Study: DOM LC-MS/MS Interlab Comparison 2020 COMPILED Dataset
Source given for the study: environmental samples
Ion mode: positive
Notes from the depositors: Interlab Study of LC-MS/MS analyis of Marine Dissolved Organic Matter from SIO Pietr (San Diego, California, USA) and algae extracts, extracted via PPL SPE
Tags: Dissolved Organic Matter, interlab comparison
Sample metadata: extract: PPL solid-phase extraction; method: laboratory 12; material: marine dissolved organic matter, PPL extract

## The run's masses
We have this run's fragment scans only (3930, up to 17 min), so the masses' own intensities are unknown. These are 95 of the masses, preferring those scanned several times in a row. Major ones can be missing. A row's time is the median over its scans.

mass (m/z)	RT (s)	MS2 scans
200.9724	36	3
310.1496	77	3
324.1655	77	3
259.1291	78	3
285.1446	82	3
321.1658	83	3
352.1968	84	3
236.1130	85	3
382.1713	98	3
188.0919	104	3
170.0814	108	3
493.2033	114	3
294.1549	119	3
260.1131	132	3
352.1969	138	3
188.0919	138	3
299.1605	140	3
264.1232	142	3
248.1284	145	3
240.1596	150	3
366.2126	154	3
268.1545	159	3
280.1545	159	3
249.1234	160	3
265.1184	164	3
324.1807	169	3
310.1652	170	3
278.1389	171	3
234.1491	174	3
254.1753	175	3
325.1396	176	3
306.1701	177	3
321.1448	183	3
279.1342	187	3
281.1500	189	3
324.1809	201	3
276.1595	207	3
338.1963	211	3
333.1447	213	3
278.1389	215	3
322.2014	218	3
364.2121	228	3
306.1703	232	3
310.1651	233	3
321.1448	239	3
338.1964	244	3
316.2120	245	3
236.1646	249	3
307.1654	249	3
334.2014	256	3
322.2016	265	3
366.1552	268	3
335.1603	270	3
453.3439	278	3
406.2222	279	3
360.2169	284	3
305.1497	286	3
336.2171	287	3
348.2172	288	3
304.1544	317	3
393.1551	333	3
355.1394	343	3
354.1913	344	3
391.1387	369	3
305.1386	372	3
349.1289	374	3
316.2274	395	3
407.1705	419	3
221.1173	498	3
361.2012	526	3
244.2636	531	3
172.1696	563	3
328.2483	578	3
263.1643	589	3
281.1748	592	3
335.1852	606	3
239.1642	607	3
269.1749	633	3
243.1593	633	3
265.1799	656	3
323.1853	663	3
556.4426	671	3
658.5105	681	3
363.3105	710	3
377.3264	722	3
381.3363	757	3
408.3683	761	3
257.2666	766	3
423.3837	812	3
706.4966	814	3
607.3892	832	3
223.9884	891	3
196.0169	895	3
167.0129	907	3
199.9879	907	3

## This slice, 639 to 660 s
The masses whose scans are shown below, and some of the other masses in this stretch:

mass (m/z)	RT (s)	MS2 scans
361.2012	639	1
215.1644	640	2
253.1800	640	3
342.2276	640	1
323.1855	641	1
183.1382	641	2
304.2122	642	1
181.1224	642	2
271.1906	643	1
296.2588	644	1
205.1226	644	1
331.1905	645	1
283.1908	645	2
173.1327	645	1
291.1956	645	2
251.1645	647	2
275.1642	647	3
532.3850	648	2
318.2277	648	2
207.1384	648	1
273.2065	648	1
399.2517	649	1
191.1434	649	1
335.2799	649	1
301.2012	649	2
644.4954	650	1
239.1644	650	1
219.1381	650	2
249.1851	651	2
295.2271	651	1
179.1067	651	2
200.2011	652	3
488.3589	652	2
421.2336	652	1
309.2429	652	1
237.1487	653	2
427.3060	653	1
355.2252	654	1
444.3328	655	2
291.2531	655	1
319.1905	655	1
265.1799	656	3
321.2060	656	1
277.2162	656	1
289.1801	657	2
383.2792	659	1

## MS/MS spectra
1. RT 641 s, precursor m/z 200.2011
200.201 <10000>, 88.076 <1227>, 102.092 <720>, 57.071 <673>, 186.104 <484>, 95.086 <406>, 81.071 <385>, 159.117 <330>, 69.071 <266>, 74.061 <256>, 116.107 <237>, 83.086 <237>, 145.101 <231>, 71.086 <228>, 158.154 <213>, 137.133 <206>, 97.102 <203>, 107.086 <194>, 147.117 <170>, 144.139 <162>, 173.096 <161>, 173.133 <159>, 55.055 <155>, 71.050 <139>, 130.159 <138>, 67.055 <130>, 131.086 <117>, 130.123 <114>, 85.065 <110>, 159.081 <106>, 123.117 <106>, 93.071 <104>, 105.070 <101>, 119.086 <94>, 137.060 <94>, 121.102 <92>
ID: Likely formula C12H25NO ([M+H]+, ion C12H26NO+).
Annotated peaks:
- 200.201 precursor
- 158.154 C9H20NO+ loss of C3H6
- 144.139 C8H18NO+ loss of C4H8
- 137.133 C10H17+
- 130.159 C8H20N+ loss of C4H6O
- 130.123 C7H16NO+ loss of C5H10
- 123.117 C9H15+
- 116.107 C6H14NO+ loss of C6H12
- 107.086 C8H11+
- 102.092 C5H12NO+ loss of C7H14
- 97.102 C7H13+ loss of C5H13NO
- 95.086 C7H11+
- 93.071 C7H9+
- 88.076 C4H10NO+ loss of C8H16
- 85.065 C5H9O+ loss of C7H17N
- 83.086 C6H11+ loss of C6H15NO
- 81.071 C6H9+
- 74.061 C3H8NO+ loss of C9H18
- 71.086 C5H11+ loss of C7H15NO
- 71.050 C4H7O+ loss of C8H19N
- 69.071 C5H9+ loss of C7H17NO
- 67.055 C5H7+
- 57.071 C4H9+ loss of C8H17NO
- 55.055 C4H7+ loss of C8H19NO

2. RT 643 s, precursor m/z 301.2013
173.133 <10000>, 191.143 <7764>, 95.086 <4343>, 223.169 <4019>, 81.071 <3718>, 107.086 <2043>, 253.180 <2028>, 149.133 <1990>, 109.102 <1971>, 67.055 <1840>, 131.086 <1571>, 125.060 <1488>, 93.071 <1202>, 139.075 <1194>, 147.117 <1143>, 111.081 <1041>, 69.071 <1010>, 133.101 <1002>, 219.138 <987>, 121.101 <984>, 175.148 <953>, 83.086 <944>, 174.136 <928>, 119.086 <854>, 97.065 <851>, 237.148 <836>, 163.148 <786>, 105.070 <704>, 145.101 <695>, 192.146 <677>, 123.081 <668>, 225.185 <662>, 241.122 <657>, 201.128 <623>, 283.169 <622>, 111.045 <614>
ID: Likely formula C16H28O5 ([M+H]+, ion C16H29O5+).
Annotated peaks:
- 253.180 C15H25O3+ loss of CH4O2
- 223.169 C14H23O2+ loss of C2H6O3
- 219.138 C14H19O2+
- 201.128 C14H17O+
- 191.143 C13H19O+
- 175.148 C13H19+
- 173.133 C13H17+
- 163.148 C12H19+ loss of C4H10O5
- 149.133 C11H17+ loss of C5H12O5
- 147.117 C11H15+
- 145.101 C11H13+
- 139.075 C8H11O2+ loss of C8H18O3
- 131.086 C10H11+
- 125.060 C7H9O2+ loss of C9H20O3
- 119.086 C9H11+
- 111.081 C7H11O+ loss of C9H18O4
- 111.045 C6H7O2+ loss of C10H22O3
- 109.102 C8H13+ loss of C8H16O5
- 107.086 C8H11+ loss of C8H18O5
- 105.070 C8H9+
- 97.065 C6H9O+
- 95.086 C7H11+
- 93.071 C7H9+
- 83.086 C6H11+
- 81.071 C6H9+
- 69.071 C5H9+
- 67.055 C5H7+

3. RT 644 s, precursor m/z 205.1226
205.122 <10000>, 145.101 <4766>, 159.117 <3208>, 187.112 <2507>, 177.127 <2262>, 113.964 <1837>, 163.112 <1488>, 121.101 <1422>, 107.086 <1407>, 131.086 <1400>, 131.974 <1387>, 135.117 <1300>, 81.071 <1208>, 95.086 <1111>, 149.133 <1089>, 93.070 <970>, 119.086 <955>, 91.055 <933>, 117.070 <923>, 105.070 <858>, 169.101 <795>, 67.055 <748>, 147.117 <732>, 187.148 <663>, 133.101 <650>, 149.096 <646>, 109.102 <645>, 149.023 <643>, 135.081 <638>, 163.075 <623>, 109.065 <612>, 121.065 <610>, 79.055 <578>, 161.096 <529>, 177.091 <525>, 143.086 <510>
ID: The ion is C13H17O2+.
Annotated peaks:
- 205.122 precursor
- 187.112 C13H15O+ loss of H2O
- 177.127 C12H17O+ loss of CO
- 177.091 C11H13O2+ loss of C2H4
- 169.101 C13H13+ loss of 2 H2O
- 163.112 C11H15O+ loss of C2H2O
- 163.075 C10H11O2+ loss of C3H6
- 161.096 C11H13O+ loss of C2H4O
- 159.117 C12H15+ loss of CH2O2
- 149.133 C11H17+ loss of C2O2
- 149.096 C10H13O+ loss of C3H4O
- 147.117 C11H15+ loss of C2H2O2
- 145.101 C11H13+ loss of C2H4O2
- 143.086 C11H11+ loss of C2H6O2
- 135.117 C10H15+ loss of C3H2O2
- 135.081 C9H11O+ loss of C4H6O
- 131.086 C10H11+ loss of C3H6O2
- 121.065 C8H9O+ loss of C5H8O
- 119.086 C9H11+ loss of C4H6O2
- 117.070 C9H9+ loss of C4H8O2
- 109.102 C8H13+ loss of C5H4O2
- 109.065 C7H9O+ loss of C6H8O
- 107.086 C8H11+ loss of C5H6O2
- 105.070 C8H9+ loss of C5H8O2
- 95.086 C7H11+ loss of C6H6O2
- 93.070 C7H9+ loss of C6H8O2
- 91.055 C7H7+ loss of C6H10O2
- 81.071 C6H9+ loss of C7H8O2
- 79.055 C6H7+ loss of C7H10O2
- 67.055 C5H7+ loss of C8H10O2

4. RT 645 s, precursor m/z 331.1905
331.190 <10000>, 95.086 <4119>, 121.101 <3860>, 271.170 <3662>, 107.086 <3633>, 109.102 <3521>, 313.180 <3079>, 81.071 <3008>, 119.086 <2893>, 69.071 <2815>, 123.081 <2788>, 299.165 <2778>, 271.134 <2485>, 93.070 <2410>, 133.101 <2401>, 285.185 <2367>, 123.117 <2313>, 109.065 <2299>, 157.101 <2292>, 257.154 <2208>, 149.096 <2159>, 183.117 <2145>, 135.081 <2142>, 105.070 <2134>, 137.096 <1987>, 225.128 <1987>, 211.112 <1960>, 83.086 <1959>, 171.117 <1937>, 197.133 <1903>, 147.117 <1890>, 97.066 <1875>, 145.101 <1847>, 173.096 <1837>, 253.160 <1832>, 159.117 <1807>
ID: The ion is C20H27O4+.
Annotated peaks:
- 331.190 precursor
- 313.180 C20H25O3+ loss of H2O
- 299.165 C19H23O3+ loss of CH4O
- 285.185 C19H25O2+ loss of CH2O2
- 271.170 C18H23O2+ loss of C2H4O2
- 271.134 C17H19O3+ loss of C3H8O
- 257.154 C17H21O2+ loss of C3H6O2
- 253.160 C18H21O+ loss of C2H6O3
- 225.128 C16H17O+ loss of C4H10O3
- 211.112 C15H15O+ loss of C5H12O3
- 197.133 C15H17+ loss of C5H10O4
- 183.117 C14H15+ loss of C6H12O4
- 173.096 C12H13O+ loss of C8H14O3
- 171.117 C13H15+ loss of C7H12O4
- 159.117 C12H15+ loss of C8H12O4
- 157.101 C12H13+ loss of C8H14O4
- 149.096 C10H13O+ loss of C10H14O3
- 147.117 C11H15+ loss of C9H12O4
- 145.101 C11H13+ loss of C9H14O4
- 137.096 C9H13O+ loss of C11H14O3
- 135.081 C9H11O+ loss of C11H16O3
- 123.117 C9H15+
- 119.086 C9H11+
- 109.102 C8H13+
- 109.065 C7H9O+
- 107.086 C8H11+
- 105.070 C8H9+
- 97.066 C6H9O+
- 95.086 C7H11+
- 93.070 C7H9+
- 83.086 C6H11+
- 81.071 C6H9+
- 69.071 C5H9+

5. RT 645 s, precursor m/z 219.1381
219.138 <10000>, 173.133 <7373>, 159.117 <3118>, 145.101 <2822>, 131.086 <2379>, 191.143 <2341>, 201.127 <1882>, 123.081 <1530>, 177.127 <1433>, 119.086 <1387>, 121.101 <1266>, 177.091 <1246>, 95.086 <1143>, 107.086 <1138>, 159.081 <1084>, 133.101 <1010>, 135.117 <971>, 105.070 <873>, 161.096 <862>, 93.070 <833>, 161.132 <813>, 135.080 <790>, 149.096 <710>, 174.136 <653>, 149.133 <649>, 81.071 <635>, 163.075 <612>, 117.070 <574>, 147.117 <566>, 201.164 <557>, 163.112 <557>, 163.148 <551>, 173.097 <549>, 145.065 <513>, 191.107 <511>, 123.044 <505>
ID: The ion is C14H19O2+.
Annotated peaks:
- 219.138 precursor
- 201.127 C14H17O+ loss of H2O
- 191.143 C13H19O+ loss of CO
- 191.107 C12H15O2+ loss of C2H4
- 177.127 C12H17O+ loss of C2H2O
- 177.091 C11H13O2+ loss of C3H6
- 173.133 C13H17+ loss of CH2O2
- 173.097 C12H13O+ loss of C2H6O
- 163.148 C12H19+ loss of C2O2
- 163.112 C11H15O+ loss of C3H4O
- 163.075 C10H11O2+ loss of C4H8
- 161.132 C12H17+ loss of C2H2O2
- 161.096 C11H13O+ loss of C3H6O
- 159.117 C12H15+ loss of C2H4O2
- 159.081 C11H11O+ loss of C3H8O
- 149.133 C11H17+ loss of C3H2O2
- 149.096 C10H13O+ loss of C4H6O
- 147.117 C11H15+ loss of C3H4O2
- 145.101 C11H13+ loss of C3H6O2
- 145.065 C10H9O+ loss of C4H10O
- 135.117 C10H15+ loss of C4H4O2
- 135.080 C9H11O+ loss of C5H8O
- 131.086 C10H11+ loss of C4H8O2
- 123.044 C7H7O2+ loss of C7H12
- 119.086 C9H11+ loss of C5H8O2
- 117.070 C9H9+ loss of C5H10O2
- 107.086 C8H11+ loss of C6H8O2
- 105.070 C8H9+ loss of C6H10O2
- 95.086 C7H11+ loss of C7H8O2
- 93.070 C7H9+ loss of C7H10O2
- 81.071 C6H9+ loss of C8H10O2

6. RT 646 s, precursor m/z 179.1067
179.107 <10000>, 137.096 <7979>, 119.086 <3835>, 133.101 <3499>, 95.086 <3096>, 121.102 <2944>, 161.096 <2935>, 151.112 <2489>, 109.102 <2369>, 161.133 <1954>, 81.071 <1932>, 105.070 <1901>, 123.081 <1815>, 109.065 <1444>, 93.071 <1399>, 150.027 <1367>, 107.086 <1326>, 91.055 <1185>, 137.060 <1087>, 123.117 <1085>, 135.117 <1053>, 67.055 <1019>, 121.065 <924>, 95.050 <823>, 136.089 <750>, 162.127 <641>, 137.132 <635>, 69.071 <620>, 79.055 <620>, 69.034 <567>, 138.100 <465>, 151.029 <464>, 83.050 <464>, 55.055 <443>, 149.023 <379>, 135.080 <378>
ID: The ion is C11H15O2+. Likely class: Organooxygen compounds. May be an in-source fragment.
Annotated peaks:
- 179.107 precursor
- 161.096 C11H13O+ loss of H2O
- 151.112 C10H15O+ loss of CO
- 137.096 C9H13O+ loss of C2H2O
- 137.060 C8H9O2+ loss of C3H6
- 135.117 C10H15+ loss of CO2
- 135.080 C9H11O+ loss of C2H4O
- 123.117 C9H15+ loss of C2O2
- 121.065 C8H9O+ loss of C3H6O
- 119.086 C9H11+ loss of C2H4O2
- 109.102 C8H13+ loss of C3H2O2
- 109.065 C7H9O+ loss of C4H6O
- 107.086 C8H11+ loss of C3H4O2
- 105.070 C8H9+ loss of C3H6O2
- 95.086 C7H11+ loss of C4H4O2
- 95.050 C6H7O+ loss of C5H8O
- 93.071 C7H9+ loss of C4H6O2
- 91.055 C7H7+ loss of C4H8O2
- 83.050 C5H7O+ loss of C6H8O
- 81.071 C6H9+ loss of C5H6O2
- 79.055 C6H7+ loss of C5H8O2
- 69.071 C5H9+ loss of C6H6O2
- 69.034 C4H5O+ loss of C7H10O
- 67.055 C5H7+ loss of C6H8O2
- 55.055 C4H7+ loss of C7H8O2

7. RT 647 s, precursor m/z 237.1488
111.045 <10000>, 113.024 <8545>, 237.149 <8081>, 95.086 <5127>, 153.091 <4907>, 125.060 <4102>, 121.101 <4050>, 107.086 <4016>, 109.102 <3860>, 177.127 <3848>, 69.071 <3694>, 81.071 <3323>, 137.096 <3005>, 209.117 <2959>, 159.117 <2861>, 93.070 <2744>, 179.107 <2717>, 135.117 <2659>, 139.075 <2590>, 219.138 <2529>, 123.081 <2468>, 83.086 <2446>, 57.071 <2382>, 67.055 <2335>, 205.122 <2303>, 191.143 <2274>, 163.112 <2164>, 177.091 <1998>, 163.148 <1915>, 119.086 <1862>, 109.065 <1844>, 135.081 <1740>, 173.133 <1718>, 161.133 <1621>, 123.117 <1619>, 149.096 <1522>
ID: The ion is C14H21O3+.
Annotated peaks:
- 237.149 precursor
- 219.138 C14H19O2+ loss of H2O
- 205.122 C13H17O2+ loss of CH4O
- 191.143 C13H19O+ loss of CH2O2
- 179.107 C11H15O2+ loss of C3H6O
- 177.127 C12H17O+ loss of C2H4O2
- 177.091 C11H13O2+ loss of C3H8O
- 173.133 C13H17+ loss of CH2O2 + H2O
- 163.148 C12H19+ loss of C2H2O3
- 163.112 C11H15O+ loss of C3H6O2
- 161.133 C12H17+ loss of C2H4O3
- 159.117 C12H15+ loss of C2H6O3
- 153.091 C9H13O2+ loss of C5H8O
- 149.096 C10H13O+ loss of C4H8O2
- 139.075 C8H11O2+ loss of C6H10O
- 137.096 C9H13O+ loss of C5H8O2
- 135.117 C10H15+ loss of C4H6O3
- 135.081 C9H11O+ loss of C5H10O2
- 125.060 C7H9O2+ loss of C7H12O
- 123.117 C9H15+ loss of C5H6O3
- 119.086 C9H11+ loss of C5H10O3
- 113.024 C5H5O3+ loss of C9H16
- 111.045 C6H7O2+ loss of C8H14O
- 109.102 C8H13+ loss of C6H8O3
- 109.065 C7H9O+ loss of C7H12O2
- 107.086 C8H11+ loss of C6H10O3
- 95.086 C7H11+ loss of C7H10O3
- 93.070 C7H9+ loss of C7H12O3
- 83.086 C6H11+ loss of C8H10O3
- 81.071 C6H9+ loss of C8H12O3
- 69.071 C5H9+ loss of C9H12O3
- 67.055 C5H7+ loss of C9H14O3
- 57.071 C4H9+ loss of C10H12O3

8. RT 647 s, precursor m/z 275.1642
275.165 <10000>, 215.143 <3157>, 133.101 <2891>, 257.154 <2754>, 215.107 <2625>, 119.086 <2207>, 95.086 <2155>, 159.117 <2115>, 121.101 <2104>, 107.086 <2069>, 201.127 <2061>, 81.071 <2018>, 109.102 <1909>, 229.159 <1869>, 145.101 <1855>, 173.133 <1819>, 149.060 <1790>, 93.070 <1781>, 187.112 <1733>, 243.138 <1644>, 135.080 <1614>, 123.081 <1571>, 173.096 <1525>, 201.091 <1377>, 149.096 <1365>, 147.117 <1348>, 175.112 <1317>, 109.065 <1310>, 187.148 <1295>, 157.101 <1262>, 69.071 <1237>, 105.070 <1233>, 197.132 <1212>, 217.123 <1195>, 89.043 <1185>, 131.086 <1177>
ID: The ion is C17H23O3+.
Annotated peaks:
- 275.165 precursor
- 257.154 C17H21O2+ loss of H2O
- 229.159 C16H21O+ loss of CH2O2
- 217.123 C14H17O2+ loss of C3H6O
- 215.143 C15H19O+ loss of C2H4O2
- 215.107 C14H15O2+ loss of C3H8O
- 201.127 C14H17O+ loss of C3H6O2
- 201.091 C13H13O2+ loss of C4H10O
- 197.132 C15H17+ loss of C2H6O3
- 187.148 C14H19+ loss of C3H4O3
- 187.112 C13H15O+ loss of C4H8O2
- 175.112 C12H15O+ loss of C5H8O2
- 173.133 C13H17+ loss of C4H6O3
- 173.096 C12H13O+ loss of C5H10O2
- 159.117 C12H15+ loss of C5H8O3
- 157.101 C12H13+ loss of C5H10O3
- 149.096 C10H13O+ loss of C7H10O2
- 149.060 C9H9O2+ loss of C8H14O
- 147.117 C11H15+ loss of C6H8O3
- 145.101 C11H13+ loss of C6H10O3
- 135.080 C9H11O+ loss of C8H12O2
- 131.086 C10H11+ loss of C7H12O3
- 119.086 C9H11+ loss of C8H12O3
- 109.102 C8H13+ loss of C9H10O3
- 109.065 C7H9O+ loss of C10H14O2
- 107.086 C8H11+ loss of C9H12O3
- 105.070 C8H9+ loss of C9H14O3
- 95.086 C7H11+ loss of C10H12O3
- 93.070 C7H9+ loss of C10H14O3
- 81.071 C6H9+ loss of C11H14O3
- 69.071 C5H9+

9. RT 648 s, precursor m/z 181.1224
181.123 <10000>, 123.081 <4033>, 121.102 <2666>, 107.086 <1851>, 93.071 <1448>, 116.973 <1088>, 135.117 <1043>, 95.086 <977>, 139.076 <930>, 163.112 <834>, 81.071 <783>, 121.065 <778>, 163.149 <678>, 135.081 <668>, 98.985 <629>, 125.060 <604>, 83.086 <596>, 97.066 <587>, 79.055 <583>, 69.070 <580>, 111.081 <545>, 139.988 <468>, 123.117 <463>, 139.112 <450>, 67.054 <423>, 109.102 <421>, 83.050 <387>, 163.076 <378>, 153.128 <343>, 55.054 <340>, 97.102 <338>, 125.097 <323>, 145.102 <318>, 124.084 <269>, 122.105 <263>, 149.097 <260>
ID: The ion is C11H17O2+. May be an in-source fragment.
Annotated peaks:
- 181.123 precursor
- 163.112 C11H15O+ loss of H2O
- 153.128 C10H17O+ loss of CO
- 149.097 C10H13O+ loss of CH4O
- 145.102 C11H13+ loss of 2 H2O
- 139.112 C9H15O+ loss of C2H2O
- 139.076 C8H11O2+ loss of C3H6
- 135.117 C10H15+ loss of CH2O2
- 135.081 C9H11O+ loss of C2H6O
- 125.097 C8H13O+ loss of C3H4O
- 125.060 C7H9O2+ loss of C4H8
- 123.117 C9H15+ loss of C2H2O2
- 121.065 C8H9O+ loss of C3H8O
- 111.081 C7H11O+ loss of C4H6O
- 109.102 C8H13+ loss of C3H4O2
- 107.086 C8H11+ loss of C3H6O2
- 97.102 C7H13+ loss of C4H4O2
- 97.066 C6H9O+ loss of C5H8O
- 95.086 C7H11+ loss of C4H6O2
- 93.071 C7H9+ loss of C4H8O2
- 83.086 C6H11+ loss of C5H6O2
- 83.050 C5H7O+ loss of C6H10O
- 81.071 C6H9+ loss of C5H8O2
- 79.055 C6H7+ loss of C5H10O2
- 69.070 C5H9+ loss of C6H8O2
- 67.054 C5H7+ loss of C6H10O2
- 55.054 C4H7+ loss of C7H10O2

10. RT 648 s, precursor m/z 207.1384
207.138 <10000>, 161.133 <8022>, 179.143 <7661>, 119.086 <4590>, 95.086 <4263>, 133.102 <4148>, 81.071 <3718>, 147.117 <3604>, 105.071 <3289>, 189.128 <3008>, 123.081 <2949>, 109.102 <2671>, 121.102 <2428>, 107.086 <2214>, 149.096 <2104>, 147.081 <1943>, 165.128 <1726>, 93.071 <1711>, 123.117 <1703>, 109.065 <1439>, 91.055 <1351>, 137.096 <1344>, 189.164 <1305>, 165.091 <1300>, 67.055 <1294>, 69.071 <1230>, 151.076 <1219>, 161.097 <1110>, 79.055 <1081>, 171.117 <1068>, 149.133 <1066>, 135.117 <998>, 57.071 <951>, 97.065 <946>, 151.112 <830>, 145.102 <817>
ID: The ion is C13H19O2+.
Annotated peaks:
- 207.138 precursor
- 189.128 C13H17O+ loss of H2O
- 179.143 C12H19O+ loss of CO
- 171.117 C13H15+ loss of 2 H2O
- 165.128 C11H17O+ loss of C2H2O
- 165.091 C10H13O2+ loss of C3H6
- 161.133 C12H17+ loss of CH2O2
- 161.097 C11H13O+ loss of C2H6O
- 151.112 C10H15O+ loss of C3H4O
- 151.076 C9H11O2+ loss of C4H8
- 149.133 C11H17+ loss of C2H2O2
- 149.096 C10H13O+ loss of C3H6O
- 147.117 C11H15+ loss of C2H4O2
- 147.081 C10H11O+ loss of C3H8O
- 145.102 C11H13+ loss of C2H6O2
- 137.096 C9H13O+ loss of C4H6O
- 135.117 C10H15+ loss of C3H4O2
- 123.117 C9H15+ loss of C4H4O2
- 119.086 C9H11+ loss of C4H8O2
- 109.102 C8H13+ loss of C5H6O2
- 109.065 C7H9O+ loss of C6H10O
- 107.086 C8H11+ loss of C5H8O2
- 105.071 C8H9+ loss of C5H10O2
- 97.065 C6H9O+ loss of C7H10O
- 95.086 C7H11+ loss of C6H8O2
- 93.071 C7H9+ loss of C6H10O2
- 91.055 C7H7+ loss of C6H12O2
- 81.071 C6H9+ loss of C7H10O2
- 79.055 C6H7+ loss of C7H12O2
- 69.071 C5H9+ loss of C8H10O2
- 67.055 C5H7+ loss of C8H12O2
- 57.071 C4H9+ loss of C9H10O2

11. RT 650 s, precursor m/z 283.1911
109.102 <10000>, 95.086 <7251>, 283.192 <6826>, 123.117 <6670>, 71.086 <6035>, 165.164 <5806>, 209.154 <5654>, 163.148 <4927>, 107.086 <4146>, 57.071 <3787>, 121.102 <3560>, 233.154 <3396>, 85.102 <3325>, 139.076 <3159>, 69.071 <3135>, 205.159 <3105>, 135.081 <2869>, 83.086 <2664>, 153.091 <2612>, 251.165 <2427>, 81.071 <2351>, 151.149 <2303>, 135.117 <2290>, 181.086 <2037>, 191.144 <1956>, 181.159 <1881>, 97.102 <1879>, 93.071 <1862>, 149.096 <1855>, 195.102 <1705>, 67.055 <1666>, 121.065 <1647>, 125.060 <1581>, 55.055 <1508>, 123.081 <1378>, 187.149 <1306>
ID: The ion is C16H27O4+.
Annotated peaks:
- 283.192 precursor
- 251.165 C15H23O3+ loss of CH4O
- 233.154 C15H21O2+
- 209.154 C13H21O2+ loss of C3H6O2
- 205.159 C14H21O+ loss of C2H6O3
- 195.102 C11H15O3+ loss of C5H12O
- 191.144 C13H19O+ loss of C3H8O3
- 187.149 C14H19+
- 181.159 C12H21O+ loss of C4H6O3
- 181.086 C10H13O3+ loss of C6H14O
- 165.164 C12H21+ loss of C4H6O4
- 163.148 C12H19+ loss of C4H8O4
- 153.091 C9H13O2+ loss of C7H14O2
- 151.149 C11H19+ loss of C5H8O4
- 149.096 C10H13O+ loss of C6H14O3
- 139.076 C8H11O2+ loss of C8H16O2
- 135.117 C10H15+ loss of C6H12O4
- 135.081 C9H11O+ loss of C7H16O3
- 125.060 C7H9O2+ loss of C9H18O2
- 123.117 C9H15+ loss of C7H12O4
- 121.065 C8H9O+ loss of C8H18O3
- 109.102 C8H13+ loss of C8H14O4
- 107.086 C8H11+ loss of C8H16O4
- 97.102 C7H13+ loss of C9H14O4
- 95.086 C7H11+ loss of C9H16O4
- 93.071 C7H9+ loss of C9H18O4
- 85.102 C6H13+ loss of C10H14O4
- 83.086 C6H11+
- 81.071 C6H9+
- 71.086 C5H11+
- 69.071 C5H9+
- 67.055 C5H7+
- 57.071 C4H9+
- 55.055 C4H7+

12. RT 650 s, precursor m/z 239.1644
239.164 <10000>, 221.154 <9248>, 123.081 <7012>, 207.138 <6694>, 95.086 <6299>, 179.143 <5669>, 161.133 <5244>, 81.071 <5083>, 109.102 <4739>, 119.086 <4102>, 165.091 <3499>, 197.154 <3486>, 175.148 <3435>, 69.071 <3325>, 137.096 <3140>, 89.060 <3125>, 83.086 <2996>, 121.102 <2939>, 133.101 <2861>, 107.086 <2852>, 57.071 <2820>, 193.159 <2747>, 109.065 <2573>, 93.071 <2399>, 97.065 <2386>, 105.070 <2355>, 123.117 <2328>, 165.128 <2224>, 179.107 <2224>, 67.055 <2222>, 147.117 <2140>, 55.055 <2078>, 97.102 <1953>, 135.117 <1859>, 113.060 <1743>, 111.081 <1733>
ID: The ion is C14H23O3+.
Annotated peaks:
- 239.164 precursor
- 221.154 C14H21O2+ loss of H2O
- 207.138 C13H19O2+ loss of CH4O
- 197.154 C12H21O2+ loss of C2H2O
- 193.159 C13H21O+ loss of CH2O2
- 179.143 C12H19O+ loss of C2H4O2
- 179.107 C11H15O2+ loss of C3H8O
- 175.148 C13H19+ loss of CH2O2 + H2O
- 165.128 C11H17O+ loss of C3H6O2
- 165.091 C10H13O2+ loss of C4H10O
- 161.133 C12H17+ loss of C2H6O3
- 147.117 C11H15+ loss of C3H8O3
- 137.096 C9H13O+ loss of C5H10O2
- 135.117 C10H15+ loss of C4H8O3
- 123.117 C9H15+ loss of C5H8O3
- 119.086 C9H11+ loss of C5H12O3
- 113.060 C6H9O2+ loss of C8H14O
- 111.081 C7H11O+ loss of C7H12O2
- 109.102 C8H13+ loss of C6H10O3
- 109.065 C7H9O+ loss of C7H14O2
- 107.086 C8H11+ loss of C6H12O3
- 105.070 C8H9+ loss of C6H14O3
- 97.102 C7H13+ loss of C7H10O3
- 97.065 C6H9O+ loss of C8H14O2
- 95.086 C7H11+ loss of C7H12O3
- 93.071 C7H9+ loss of C7H14O3
- 83.086 C6H11+ loss of C8H12O3
- 81.071 C6H9+ loss of C8H14O3
- 69.071 C5H9+ loss of C9H14O3
- 67.055 C5H7+ loss of C9H16O3
- 57.071 C4H9+ loss of C10H14O3
- 55.055 C4H7+ loss of C10H16O3

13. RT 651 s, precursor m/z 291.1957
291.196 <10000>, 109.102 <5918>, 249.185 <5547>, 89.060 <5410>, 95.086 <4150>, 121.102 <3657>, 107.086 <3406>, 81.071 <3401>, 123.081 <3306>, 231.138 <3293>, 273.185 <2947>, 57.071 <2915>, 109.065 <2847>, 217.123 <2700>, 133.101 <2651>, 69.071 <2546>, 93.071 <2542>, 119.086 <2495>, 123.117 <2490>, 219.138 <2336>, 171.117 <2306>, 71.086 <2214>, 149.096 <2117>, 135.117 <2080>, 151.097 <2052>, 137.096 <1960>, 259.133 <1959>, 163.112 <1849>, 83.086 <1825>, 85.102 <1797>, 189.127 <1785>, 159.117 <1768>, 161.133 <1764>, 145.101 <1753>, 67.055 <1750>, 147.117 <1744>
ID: The ion is C18H27O3+.
Annotated peaks:
- 291.196 precursor
- 273.185 C18H25O2+ loss of H2O
- 249.185 C16H25O2+ loss of C2H2O
- 231.138 C15H19O2+ loss of C3H8O
- 219.138 C14H19O2+ loss of C4H8O
- 217.123 C14H17O2+ loss of C4H10O
- 189.127 C13H17O+ loss of C5H10O2
- 171.117 C13H15+ loss of C5H12O3
- 163.112 C11H15O+ loss of C7H12O2
- 161.133 C12H17+ loss of C6H10O3
- 159.117 C12H15+ loss of C6H12O3
- 149.096 C10H13O+ loss of C8H14O2
- 147.117 C11H15+ loss of C7H12O3
- 145.101 C11H13+ loss of C7H14O3
- 137.096 C9H13O+ loss of C9H14O2
- 135.117 C10H15+ loss of C8H12O3
- 123.117 C9H15+ loss of C9H12O3
- 119.086 C9H11+ loss of C9H16O3
- 109.102 C8H13+ loss of C10H14O3
- 109.065 C7H9O+ loss of C11H18O2
- 107.086 C8H11+ loss of C10H16O3
- 95.086 C7H11+ loss of C11H16O3
- 93.071 C7H9+ loss of C11H18O3
- 85.102 C6H13+
- 83.086 C6H11+
- 81.071 C6H9+
- 71.086 C5H11+
- 69.071 C5H9+
- 67.055 C5H7+
- 57.071 C4H9+

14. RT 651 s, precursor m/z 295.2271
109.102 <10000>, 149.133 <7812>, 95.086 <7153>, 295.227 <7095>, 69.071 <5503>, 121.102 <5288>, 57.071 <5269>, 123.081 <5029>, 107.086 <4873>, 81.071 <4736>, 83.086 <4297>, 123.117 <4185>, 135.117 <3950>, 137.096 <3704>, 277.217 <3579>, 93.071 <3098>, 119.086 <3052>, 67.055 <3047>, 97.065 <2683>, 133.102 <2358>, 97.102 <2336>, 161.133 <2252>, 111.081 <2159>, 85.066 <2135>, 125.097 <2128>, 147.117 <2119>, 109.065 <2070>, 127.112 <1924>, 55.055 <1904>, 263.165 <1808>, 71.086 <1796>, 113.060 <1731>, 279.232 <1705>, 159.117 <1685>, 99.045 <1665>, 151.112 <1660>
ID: The ion is C18H31O3+.
Annotated peaks:
- 295.227 precursor
- 277.217 C18H29O2+ loss of H2O
- 161.133 C12H17+ loss of C6H14O3
- 159.117 C12H15+
- 151.112 C10H15O+ loss of C8H16O2
- 149.133 C11H17+ loss of C7H14O3
- 147.117 C11H15+ loss of C7H16O3
- 137.096 C9H13O+ loss of C9H18O2
- 135.117 C10H15+ loss of C8H16O3
- 127.112 C8H15O+ loss of C10H16O2
- 125.097 C8H13O+ loss of C10H18O2
- 123.117 C9H15+ loss of C9H16O3
- 119.086 C9H11+ loss of C9H20O3
- 113.060 C6H9O2+ loss of C12H22O
- 111.081 C7H11O+ loss of C11H20O2
- 109.102 C8H13+ loss of C10H18O3
- 109.065 C7H9O+ loss of C11H22O2
- 107.086 C8H11+ loss of C10H20O3
- 99.045 C5H7O2+ loss of C13H24O
- 97.102 C7H13+ loss of C11H18O3
- 97.065 C6H9O+ loss of C12H22O2
- 95.086 C7H11+
- 93.071 C7H9+
- 85.066 C5H9O+
- 83.086 C6H11+
- 81.071 C6H9+
- 71.086 C5H11+
- 69.071 C5H9+
- 67.055 C5H7+
- 57.071 C4H9+
- 55.055 C4H7+

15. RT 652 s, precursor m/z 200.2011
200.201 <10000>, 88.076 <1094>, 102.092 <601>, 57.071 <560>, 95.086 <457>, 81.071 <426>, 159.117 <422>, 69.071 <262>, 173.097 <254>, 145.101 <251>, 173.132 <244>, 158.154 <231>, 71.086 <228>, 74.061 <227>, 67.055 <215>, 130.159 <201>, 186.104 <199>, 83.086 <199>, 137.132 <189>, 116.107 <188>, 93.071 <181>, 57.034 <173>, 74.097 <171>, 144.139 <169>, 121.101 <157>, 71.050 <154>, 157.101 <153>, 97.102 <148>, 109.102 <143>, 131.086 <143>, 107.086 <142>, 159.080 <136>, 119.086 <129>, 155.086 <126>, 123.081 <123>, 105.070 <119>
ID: Likely formula C12H25NO ([M+H]+, ion C12H26NO+).
Annotated peaks:
- 200.201 precursor
- 158.154 C9H20NO+ loss of C3H6
- 144.139 C8H18NO+ loss of C4H8
- 137.132 C10H17+
- 130.159 C8H20N+ loss of C4H6O
- 116.107 C6H14NO+ loss of C6H12
- 109.102 C8H13+
- 107.086 C8H11+
- 102.092 C5H12NO+ loss of C7H14
- 97.102 C7H13+ loss of C5H13NO
- 95.086 C7H11+
- 93.071 C7H9+
- 88.076 C4H10NO+ loss of C8H16
- 83.086 C6H11+ loss of C6H15NO
- 81.071 C6H9+
- 74.097 C4H12N+ loss of C8H14O
- 74.061 C3H8NO+ loss of C9H18
- 71.086 C5H11+ loss of C7H15NO
- 71.050 C4H7O+ loss of C8H19N
- 69.071 C5H9+ loss of C7H17NO
- 67.055 C5H7+
- 57.071 C4H9+ loss of C8H17NO
- 57.034 C3H5O+ loss of C9H21N
Possible structures for C12H25NO [M+H]+ (probability):
- Dodecanamide, CCCCCCCCCCCC(N)=O, p=28%
- N,N-Dimethyldecanamide, CCCCCCCCCC(=O)N(C)C, p=7%
- other, p=65%

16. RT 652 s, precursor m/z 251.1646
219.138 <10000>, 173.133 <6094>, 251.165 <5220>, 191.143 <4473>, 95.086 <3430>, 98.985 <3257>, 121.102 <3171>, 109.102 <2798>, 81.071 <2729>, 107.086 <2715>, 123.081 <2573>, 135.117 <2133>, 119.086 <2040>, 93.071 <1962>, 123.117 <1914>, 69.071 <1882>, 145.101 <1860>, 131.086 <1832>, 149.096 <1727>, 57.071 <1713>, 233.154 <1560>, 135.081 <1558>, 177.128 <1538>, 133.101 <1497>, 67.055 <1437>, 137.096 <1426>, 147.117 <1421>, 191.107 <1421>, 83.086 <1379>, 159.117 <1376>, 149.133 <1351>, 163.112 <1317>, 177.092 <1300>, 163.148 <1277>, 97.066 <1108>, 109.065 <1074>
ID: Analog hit: Methyl jasmonate | CCC=CCC1C(=O)CCC1CC(=O)OC | [M+H]+ | delta +26.0157 | +C2H2. That gives C15H22O3 ([M+H]+). Treat the relationship as a lead only.
Annotated peaks:
- 251.165 precursor
- 233.154 C15H21O2+ loss of H2O
- 219.138 C14H19O2+ loss of CH4O
- 191.143 C13H19O+ loss of C2H4O2
- 191.107 C12H15O2+ loss of C3H8O
- 177.128 C12H17O+ loss of C3H6O2
- 177.092 C11H13O2+ loss of C4H10O
- 173.133 C13H17+ loss of C2H6O3
- 159.117 C12H15+ loss of C3H8O3
- 149.133 C11H17+ loss of C4H6O3
- 149.096 C10H13O+ loss of C5H10O2
- 147.117 C11H15+ loss of C4H8O3
- 145.101 C11H13+ loss of C4H10O3
- 137.096 C9H13O+ loss of C6H10O2
- 135.117 C10H15+ loss of C5H8O3
- 135.081 C9H11O+ loss of C6H12O2
- 131.086 C10H11+ loss of C5H12O3
- 123.117 C9H15+ loss of C6H8O3
- 119.086 C9H11+ loss of C6H12O3
- 109.102 C8H13+ loss of C7H10O3
- 109.065 C7H9O+ loss of C8H14O2
- 107.086 C8H11+ loss of C7H12O3
- 97.066 C6H9O+ loss of C9H14O2
- 95.086 C7H11+ loss of C8H12O3
- 93.071 C7H9+ loss of C8H14O3
- 83.086 C6H11+ loss of C9H12O3
- 81.071 C6H9+ loss of C9H14O3
- 69.071 C5H9+ loss of C10H14O3
- 67.055 C5H7+ loss of C10H16O3
- 57.071 C4H9+ loss of C11H14O3

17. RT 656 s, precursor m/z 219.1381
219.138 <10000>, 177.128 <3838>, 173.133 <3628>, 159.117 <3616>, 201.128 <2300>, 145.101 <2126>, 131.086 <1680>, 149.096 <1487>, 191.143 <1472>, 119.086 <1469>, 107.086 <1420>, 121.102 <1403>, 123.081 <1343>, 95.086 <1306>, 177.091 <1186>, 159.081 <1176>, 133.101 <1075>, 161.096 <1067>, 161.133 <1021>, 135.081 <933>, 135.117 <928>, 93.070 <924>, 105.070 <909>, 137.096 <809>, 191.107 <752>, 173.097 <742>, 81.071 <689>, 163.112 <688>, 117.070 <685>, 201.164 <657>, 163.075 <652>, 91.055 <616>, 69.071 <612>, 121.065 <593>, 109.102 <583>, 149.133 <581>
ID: The ion is C14H19O2+.
Annotated peaks:
- 219.138 precursor
- 201.128 C14H17O+ loss of H2O
- 191.143 C13H19O+ loss of CO
- 191.107 C12H15O2+ loss of C2H4
- 177.128 C12H17O+ loss of C2H2O
- 177.091 C11H13O2+ loss of C3H6
- 173.133 C13H17+ loss of CH2O2
- 173.097 C12H13O+ loss of C2H6O
- 163.112 C11H15O+ loss of C3H4O
- 163.075 C10H11O2+ loss of C4H8
- 161.133 C12H17+ loss of C2H2O2
- 161.096 C11H13O+ loss of C3H6O
- 159.117 C12H15+ loss of C2H4O2
- 159.081 C11H11O+ loss of C3H8O
- 149.133 C11H17+ loss of C3H2O2
- 149.096 C10H13O+ loss of C4H6O
- 145.101 C11H13+ loss of C3H6O2
- 137.096 C9H13O+ loss of C5H6O
- 135.117 C10H15+ loss of C4H4O2
- 135.081 C9H11O+ loss of C5H8O
- 131.086 C10H11+ loss of C4H8O2
- 121.065 C8H9O+ loss of C6H10O
- 119.086 C9H11+ loss of C5H8O2
- 117.070 C9H9+ loss of C5H10O2
- 109.102 C8H13+ loss of C6H6O2
- 107.086 C8H11+ loss of C6H8O2
- 105.070 C8H9+ loss of C6H10O2
- 95.086 C7H11+ loss of C7H8O2
- 93.070 C7H9+ loss of C7H10O2
- 91.055 C7H7+ loss of C7H12O2
- 81.071 C6H9+ loss of C8H10O2
- 69.071 C5H9+ loss of C9H10O2

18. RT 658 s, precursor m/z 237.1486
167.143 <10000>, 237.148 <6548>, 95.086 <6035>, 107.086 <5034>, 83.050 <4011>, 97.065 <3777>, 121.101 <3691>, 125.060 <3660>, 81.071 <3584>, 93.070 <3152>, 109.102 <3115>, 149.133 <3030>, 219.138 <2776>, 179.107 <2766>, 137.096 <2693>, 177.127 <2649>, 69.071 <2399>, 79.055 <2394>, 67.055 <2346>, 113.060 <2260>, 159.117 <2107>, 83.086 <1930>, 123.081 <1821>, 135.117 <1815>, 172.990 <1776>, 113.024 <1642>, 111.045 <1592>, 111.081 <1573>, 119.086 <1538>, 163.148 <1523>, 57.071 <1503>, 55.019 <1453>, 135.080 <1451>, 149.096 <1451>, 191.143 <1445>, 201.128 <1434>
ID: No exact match. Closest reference: Dihydroartemisinin, CC1CCC2C(C)C(O)OC3OC4(C)CCC1C32OO4 ([M+H-2H2O]+ 249.1485), shifted by -12.0000 (-C). Ion formula C14H21O3+. Treat the relationship as a lead only.
Annotated peaks:
- 237.148 precursor
- 219.138 C14H19O2+ loss of H2O
- 201.128 C14H17O+ loss of 2 H2O
- 191.143 C13H19O+ loss of CH2O2
- 179.107 C11H15O2+ loss of C3H6O
- 177.127 C12H17O+ loss of C2H4O2
- 163.148 C12H19+ loss of C2H2O3
- 159.117 C12H15+ loss of C2H6O3
- 149.133 C11H17+ loss of C3H4O3
- 149.096 C10H13O+ loss of C4H8O2
- 137.096 C9H13O+ loss of C5H8O2
- 135.117 C10H15+ loss of C4H6O3
- 135.080 C9H11O+ loss of C5H10O2
- 125.060 C7H9O2+ loss of C7H12O
- 119.086 C9H11+ loss of C5H10O3
- 113.060 C6H9O2+ loss of C8H12O
- 111.081 C7H11O+ loss of C7H10O2
- 109.102 C8H13+ loss of C6H8O3
- 107.086 C8H11+ loss of C6H10O3
- 97.065 C6H9O+ loss of C8H12O2
- 95.086 C7H11+ loss of C7H10O3
- 93.070 C7H9+ loss of C7H12O3
- 83.086 C6H11+ loss of C8H10O3
- 83.050 C5H7O+ loss of C9H14O2
- 81.071 C6H9+ loss of C8H12O3
- 79.055 C6H7+ loss of C8H14O3
- 69.071 C5H9+ loss of C9H12O3
- 67.055 C5H7+ loss of C9H14O3

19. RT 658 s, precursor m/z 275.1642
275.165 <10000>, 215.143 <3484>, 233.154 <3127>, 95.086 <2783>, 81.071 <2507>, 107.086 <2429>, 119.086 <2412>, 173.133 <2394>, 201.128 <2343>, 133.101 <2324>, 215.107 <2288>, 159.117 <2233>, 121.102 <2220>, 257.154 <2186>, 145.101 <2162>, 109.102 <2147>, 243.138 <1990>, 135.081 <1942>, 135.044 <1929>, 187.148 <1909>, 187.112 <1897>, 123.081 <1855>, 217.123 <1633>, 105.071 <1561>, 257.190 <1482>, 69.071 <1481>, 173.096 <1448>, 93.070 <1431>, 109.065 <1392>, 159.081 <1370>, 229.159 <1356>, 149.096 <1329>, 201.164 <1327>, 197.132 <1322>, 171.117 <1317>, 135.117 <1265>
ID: The ion is C17H23O3+.
Annotated peaks:
- 275.165 precursor
- 257.154 C17H21O2+ loss of H2O
- 243.138 C16H19O2+ loss of CH4O
- 233.154 C15H21O2+ loss of C2H2O
- 229.159 C16H21O+ loss of CH2O2
- 217.123 C14H17O2+ loss of C3H6O
- 215.143 C15H19O+ loss of C2H4O2
- 215.107 C14H15O2+ loss of C3H8O
- 201.164 C15H21+ loss of C2H2O3
- 201.128 C14H17O+ loss of C3H6O2
- 197.132 C15H17+ loss of C2H6O3
- 187.148 C14H19+ loss of C3H4O3
- 187.112 C13H15O+ loss of C4H8O2
- 173.133 C13H17+ loss of C4H6O3
- 173.096 C12H13O+ loss of C5H10O2
- 171.117 C13H15+ loss of C4H8O3
- 159.117 C12H15+ loss of C5H8O3
- 159.081 C11H11O+ loss of C6H12O2
- 149.096 C10H13O+ loss of C7H10O2
- 145.101 C11H13+ loss of C6H10O3
- 135.117 C10H15+ loss of C7H8O3
- 135.081 C9H11O+ loss of C8H12O2
- 135.044 C8H7O2+ loss of C9H16O
- 119.086 C9H11+ loss of C8H12O3
- 109.102 C8H13+ loss of C9H10O3
- 109.065 C7H9O+ loss of C10H14O2
- 107.086 C8H11+ loss of C9H12O3
- 105.071 C8H9+ loss of C9H14O3
- 95.086 C7H11+ loss of C10H12O3
- 93.070 C7H9+ loss of C10H14O3
- 81.071 C6H9+ loss of C11H14O3
- 69.071 C5H9+

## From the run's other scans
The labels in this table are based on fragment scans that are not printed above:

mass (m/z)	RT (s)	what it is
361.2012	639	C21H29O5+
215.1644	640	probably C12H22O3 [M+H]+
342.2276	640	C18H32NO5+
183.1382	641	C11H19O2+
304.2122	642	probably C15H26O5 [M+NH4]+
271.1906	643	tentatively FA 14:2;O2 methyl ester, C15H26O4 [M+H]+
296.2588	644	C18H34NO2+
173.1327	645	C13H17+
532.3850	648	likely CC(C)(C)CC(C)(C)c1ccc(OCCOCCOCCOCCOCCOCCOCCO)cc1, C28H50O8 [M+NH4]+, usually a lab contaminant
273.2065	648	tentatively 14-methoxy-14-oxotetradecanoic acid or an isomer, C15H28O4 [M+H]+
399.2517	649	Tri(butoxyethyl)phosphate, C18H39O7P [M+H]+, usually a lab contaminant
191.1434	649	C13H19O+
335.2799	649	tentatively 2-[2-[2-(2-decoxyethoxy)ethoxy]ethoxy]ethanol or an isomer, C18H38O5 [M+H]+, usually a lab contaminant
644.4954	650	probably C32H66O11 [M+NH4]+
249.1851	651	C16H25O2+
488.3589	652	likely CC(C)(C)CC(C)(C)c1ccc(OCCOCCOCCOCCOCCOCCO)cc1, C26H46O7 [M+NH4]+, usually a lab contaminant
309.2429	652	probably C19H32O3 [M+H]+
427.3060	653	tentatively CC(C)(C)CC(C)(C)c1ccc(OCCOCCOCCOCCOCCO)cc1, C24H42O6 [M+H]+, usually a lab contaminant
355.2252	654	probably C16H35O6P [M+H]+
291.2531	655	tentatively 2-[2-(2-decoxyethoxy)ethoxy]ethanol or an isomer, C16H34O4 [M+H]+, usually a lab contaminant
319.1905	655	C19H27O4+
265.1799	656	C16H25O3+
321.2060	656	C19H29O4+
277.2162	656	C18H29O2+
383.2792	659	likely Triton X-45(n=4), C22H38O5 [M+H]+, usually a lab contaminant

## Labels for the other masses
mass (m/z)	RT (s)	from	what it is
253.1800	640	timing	probably [M+H-H2O]+ of the molecule that gives 271.1906 (tentatively FA 14:2;O2 methyl ester)
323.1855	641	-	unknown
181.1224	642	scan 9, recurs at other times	C11H17O2+ (perhaps background, or a peak's tail)
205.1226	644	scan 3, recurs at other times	C13H17O2+ (perhaps background, or a peak's tail)
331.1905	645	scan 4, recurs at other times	C20H27O4+ (perhaps background, or a peak's tail)
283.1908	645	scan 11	C16H27O4+
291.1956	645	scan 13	C18H27O3+
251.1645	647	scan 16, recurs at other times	probably C15H22O3 [M+H]+ (perhaps background, or a peak's tail)
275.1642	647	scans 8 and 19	C17H23O3+
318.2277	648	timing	probably [M+NH4]+ of the molecule that gives 301.2012 (C16H28O5)
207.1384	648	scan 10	C13H19O2+
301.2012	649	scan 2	probably C16H28O5 [M+H]+
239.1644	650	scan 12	C14H23O3+
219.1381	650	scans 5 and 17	C14H19O2+
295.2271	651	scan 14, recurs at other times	C18H31O3+ (perhaps background, or a peak's tail)
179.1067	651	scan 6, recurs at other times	C11H15O2+ (perhaps background, or a peak's tail)
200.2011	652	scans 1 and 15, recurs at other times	probably C12H25NO [M+H]+ (perhaps background, or a peak's tail)
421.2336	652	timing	probably [M+Na]+ of the molecule that gives 399.2517 (Tri(butoxyethyl)phosphate), usually a lab contaminant
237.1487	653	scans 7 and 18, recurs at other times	C14H21O3+ (perhaps background, or a peak's tail)
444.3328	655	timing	probably [M+NH4]+ of the molecule that gives 427.3060 (tentatively CC(C)(C)CC(C)(C)c1ccc(OCCOCCOCCOCCOCCO)cc1), usually a lab contaminant
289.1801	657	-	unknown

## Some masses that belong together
- At 643 s, 2 masses probably come from one molecule, tentatively FA 14:2;O2 methyl ester (C15H26O4): 271.1906 [M+H]+ and 253.1800 [M+H-H2O]+.
- At 649 s, 2 masses probably come from one molecule, Tri(butoxyethyl)phosphate (C18H39O7P), usually a lab contaminant: 399.2517 [M+H]+ and 421.2336 [M+Na]+.
- At 649 s, 2 masses probably come from one molecule, C16H28O5: 301.2012 [M+H]+ and 318.2277 [M+NH4]+.
- At 653 s, 2 masses probably come from one molecule, tentatively CC(C)(C)CC(C)(C)c1ccc(OCCOCCOCCOCCOCCO)cc1 (C24H42O6), usually a lab contaminant: 427.3060 [M+H]+ and 444.3328 [M+NH4]+.